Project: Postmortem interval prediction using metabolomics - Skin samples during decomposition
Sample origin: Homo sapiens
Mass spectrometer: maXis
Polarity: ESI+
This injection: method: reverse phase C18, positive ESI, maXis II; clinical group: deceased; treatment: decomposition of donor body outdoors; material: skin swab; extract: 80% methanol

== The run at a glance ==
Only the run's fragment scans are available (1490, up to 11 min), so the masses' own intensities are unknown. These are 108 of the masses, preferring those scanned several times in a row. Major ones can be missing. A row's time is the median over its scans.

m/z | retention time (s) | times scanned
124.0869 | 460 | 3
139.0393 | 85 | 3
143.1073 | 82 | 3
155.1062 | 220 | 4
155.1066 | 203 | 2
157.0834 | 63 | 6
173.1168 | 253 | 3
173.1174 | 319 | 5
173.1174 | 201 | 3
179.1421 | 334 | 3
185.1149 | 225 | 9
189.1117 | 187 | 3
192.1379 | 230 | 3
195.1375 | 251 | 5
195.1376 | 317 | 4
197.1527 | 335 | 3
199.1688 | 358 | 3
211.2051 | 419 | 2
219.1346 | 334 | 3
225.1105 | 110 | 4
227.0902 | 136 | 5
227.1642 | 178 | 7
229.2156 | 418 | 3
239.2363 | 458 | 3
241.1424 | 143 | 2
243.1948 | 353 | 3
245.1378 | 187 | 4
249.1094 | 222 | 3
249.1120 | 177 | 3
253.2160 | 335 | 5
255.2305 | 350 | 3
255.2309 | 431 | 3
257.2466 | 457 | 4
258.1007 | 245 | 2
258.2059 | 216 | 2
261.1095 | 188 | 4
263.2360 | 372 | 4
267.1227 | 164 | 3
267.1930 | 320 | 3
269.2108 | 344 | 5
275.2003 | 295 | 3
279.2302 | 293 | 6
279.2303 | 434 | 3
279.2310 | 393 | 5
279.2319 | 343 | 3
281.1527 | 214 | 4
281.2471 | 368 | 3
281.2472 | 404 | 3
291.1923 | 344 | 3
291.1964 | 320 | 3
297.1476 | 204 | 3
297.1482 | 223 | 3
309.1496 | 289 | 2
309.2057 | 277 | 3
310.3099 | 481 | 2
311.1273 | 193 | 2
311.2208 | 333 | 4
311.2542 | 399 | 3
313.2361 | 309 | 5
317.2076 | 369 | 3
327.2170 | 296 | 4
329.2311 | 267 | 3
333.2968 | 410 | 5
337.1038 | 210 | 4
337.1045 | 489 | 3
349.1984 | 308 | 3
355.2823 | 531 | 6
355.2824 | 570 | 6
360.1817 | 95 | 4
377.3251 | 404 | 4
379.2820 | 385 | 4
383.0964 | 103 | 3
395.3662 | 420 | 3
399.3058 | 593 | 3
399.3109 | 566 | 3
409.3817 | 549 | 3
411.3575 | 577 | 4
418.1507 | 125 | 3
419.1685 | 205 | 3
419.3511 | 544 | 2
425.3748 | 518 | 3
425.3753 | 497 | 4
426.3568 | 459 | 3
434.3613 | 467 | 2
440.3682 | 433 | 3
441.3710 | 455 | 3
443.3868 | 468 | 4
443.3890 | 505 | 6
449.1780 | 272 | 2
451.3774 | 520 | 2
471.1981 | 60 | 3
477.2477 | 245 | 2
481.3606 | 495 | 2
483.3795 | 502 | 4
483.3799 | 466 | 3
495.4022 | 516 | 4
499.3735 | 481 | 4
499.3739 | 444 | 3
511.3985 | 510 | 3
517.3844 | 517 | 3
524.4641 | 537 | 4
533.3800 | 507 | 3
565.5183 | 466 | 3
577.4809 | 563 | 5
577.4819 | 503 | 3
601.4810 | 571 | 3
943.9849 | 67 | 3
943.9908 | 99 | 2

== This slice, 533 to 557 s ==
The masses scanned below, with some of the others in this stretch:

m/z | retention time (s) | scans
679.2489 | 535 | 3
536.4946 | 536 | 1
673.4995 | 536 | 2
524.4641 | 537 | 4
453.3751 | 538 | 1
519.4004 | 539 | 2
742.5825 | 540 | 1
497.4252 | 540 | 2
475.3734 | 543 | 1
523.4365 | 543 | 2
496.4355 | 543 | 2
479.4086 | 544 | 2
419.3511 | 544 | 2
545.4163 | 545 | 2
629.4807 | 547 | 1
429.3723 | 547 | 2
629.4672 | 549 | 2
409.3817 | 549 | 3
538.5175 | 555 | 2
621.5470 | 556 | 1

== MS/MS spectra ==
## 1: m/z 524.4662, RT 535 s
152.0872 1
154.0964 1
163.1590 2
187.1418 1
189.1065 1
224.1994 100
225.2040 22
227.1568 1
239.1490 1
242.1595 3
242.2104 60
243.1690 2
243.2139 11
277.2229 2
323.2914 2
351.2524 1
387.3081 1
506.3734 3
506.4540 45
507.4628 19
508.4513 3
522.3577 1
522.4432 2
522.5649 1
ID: Likely formula C32H61NO4 ([M+H]+, ion C32H62NO4+). Confidence 0.75.
Fragment ions:
- 506.4540: C32H60NO3+ (H2O lost)
- 242.2104: C14H28NO2+
- 224.1994: C14H26NO+

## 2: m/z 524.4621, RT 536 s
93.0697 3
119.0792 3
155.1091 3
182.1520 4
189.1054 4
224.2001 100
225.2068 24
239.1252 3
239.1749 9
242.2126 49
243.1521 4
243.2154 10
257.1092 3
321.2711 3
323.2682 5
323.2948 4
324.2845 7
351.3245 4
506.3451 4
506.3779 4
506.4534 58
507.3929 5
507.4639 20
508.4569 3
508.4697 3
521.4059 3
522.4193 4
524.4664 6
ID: Likely the lipid Cer 32:2;O3 (C32H61NO4, [M+H]+). Confidence 0.74.
Fragment ions:
- 524.4664: C32H62NO4+ precursor
- 506.4534: C32H60NO3+ (H2O lost)
- 242.2126: C14H28NO2+
- 224.2001: C14H26NO+
- 182.1520: C11H20NO+

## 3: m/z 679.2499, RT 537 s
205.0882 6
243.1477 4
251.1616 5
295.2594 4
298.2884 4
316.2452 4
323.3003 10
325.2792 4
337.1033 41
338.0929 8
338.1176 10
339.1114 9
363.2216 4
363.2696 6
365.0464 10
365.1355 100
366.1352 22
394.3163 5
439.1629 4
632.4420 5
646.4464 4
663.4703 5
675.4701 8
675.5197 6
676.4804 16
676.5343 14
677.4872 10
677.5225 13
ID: Tentative formulas, best first: C40H39O10+, score 0.26.

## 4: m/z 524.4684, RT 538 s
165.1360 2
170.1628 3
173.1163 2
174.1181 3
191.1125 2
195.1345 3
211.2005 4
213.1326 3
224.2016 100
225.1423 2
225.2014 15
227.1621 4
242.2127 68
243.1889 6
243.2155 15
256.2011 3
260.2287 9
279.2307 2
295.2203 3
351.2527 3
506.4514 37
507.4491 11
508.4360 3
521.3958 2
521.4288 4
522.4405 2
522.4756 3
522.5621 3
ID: Likely formula C32H61NO4 ([M+H]+, ion C32H62NO4+). Confidence 0.73.
Fragment ions:
- 506.4514: C32H60NO3+ (H2O lost)
- 242.2127: C14H28NO2+
- 227.1621: C13H23O3+
- 224.2016: C14H26NO+

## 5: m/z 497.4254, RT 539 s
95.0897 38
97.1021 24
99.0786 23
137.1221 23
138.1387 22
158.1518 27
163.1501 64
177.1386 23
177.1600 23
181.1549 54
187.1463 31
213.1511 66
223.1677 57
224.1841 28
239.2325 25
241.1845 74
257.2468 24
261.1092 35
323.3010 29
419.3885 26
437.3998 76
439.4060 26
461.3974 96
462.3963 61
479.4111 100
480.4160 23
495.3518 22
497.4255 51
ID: By mass alone: 97.1021 C7H13+.

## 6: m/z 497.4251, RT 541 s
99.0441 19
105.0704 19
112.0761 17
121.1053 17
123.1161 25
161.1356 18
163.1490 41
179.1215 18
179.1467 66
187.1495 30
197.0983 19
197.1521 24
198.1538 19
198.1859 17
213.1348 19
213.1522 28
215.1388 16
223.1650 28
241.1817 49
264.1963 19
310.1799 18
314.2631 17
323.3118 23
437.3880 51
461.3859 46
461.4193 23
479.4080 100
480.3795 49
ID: By mass alone: 163.1490 C12H19+, 105.0704 C8H9+.

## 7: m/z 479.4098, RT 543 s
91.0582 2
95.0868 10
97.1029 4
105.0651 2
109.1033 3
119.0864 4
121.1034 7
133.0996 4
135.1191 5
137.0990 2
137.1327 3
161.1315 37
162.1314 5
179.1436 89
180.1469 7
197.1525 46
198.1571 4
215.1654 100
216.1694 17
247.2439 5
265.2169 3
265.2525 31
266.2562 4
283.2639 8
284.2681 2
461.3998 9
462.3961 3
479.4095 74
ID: Tentative composition C30H55O4+. Confidence 0.84.
Fragment ions:
- 479.4095: C30H55O4+ precursor
- 461.3998: C30H53O3+ (H2O lost)
- 283.2639: C18H35O2+ (C12H20O2 lost)
- 265.2525: C18H33O+
- 247.2439: C18H31+
- 215.1654: C12H23O3+
- 197.1525: C12H21O2+
- 179.1436: C12H19O+
- 161.1315: C12H17+
- 133.0996: C10H13+
- 95.0868: C7H11+

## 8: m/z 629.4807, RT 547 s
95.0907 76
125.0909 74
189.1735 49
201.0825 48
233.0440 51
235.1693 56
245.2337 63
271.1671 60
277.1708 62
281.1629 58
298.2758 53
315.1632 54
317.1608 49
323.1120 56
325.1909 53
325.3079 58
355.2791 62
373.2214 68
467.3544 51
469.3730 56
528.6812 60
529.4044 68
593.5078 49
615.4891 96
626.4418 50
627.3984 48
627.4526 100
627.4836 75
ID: Tentative composition C37H66NaO6+. Another ion of the same compound would help confirm this.

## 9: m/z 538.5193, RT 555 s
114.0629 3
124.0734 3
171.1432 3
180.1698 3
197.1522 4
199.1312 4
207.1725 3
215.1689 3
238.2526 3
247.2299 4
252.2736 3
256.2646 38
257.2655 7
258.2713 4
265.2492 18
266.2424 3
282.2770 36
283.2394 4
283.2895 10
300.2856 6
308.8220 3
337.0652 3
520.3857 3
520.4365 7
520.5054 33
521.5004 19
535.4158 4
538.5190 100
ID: Ion formula C34H68NO3+; adduct and structure open. Confidence 0.98.
Fragment ions:
- 538.5190: C34H68NO3+ precursor
- 520.5054: C34H66NO2+ (H2O lost)
- 283.2394: C21H31+
- 282.2770: C18H36NO+
- 256.2646: C16H34NO+
- 238.2526: C16H32N+
- 207.1725: C14H23O+
- 199.1312: C11H19O3+
- 197.1522: C12H21O2+

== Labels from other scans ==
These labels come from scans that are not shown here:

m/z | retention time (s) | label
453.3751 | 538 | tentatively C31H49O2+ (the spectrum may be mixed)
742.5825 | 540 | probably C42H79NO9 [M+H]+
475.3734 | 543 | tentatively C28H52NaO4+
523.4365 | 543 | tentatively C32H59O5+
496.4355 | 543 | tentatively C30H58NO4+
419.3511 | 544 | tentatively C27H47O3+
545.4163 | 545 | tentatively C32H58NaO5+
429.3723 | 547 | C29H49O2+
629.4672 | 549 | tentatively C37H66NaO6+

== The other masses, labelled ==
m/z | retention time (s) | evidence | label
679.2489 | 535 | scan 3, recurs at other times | unknown (perhaps background, or a peak's tail)
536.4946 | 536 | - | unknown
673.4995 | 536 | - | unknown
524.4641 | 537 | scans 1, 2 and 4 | likely Cer 32:2;O3, C32H61NO4 [M+H]+
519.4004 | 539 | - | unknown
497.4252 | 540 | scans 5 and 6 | unknown
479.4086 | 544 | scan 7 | tentatively C30H55O4+
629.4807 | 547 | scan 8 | tentatively C37H66NaO6+
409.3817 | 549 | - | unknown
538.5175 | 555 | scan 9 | C34H68NO3+
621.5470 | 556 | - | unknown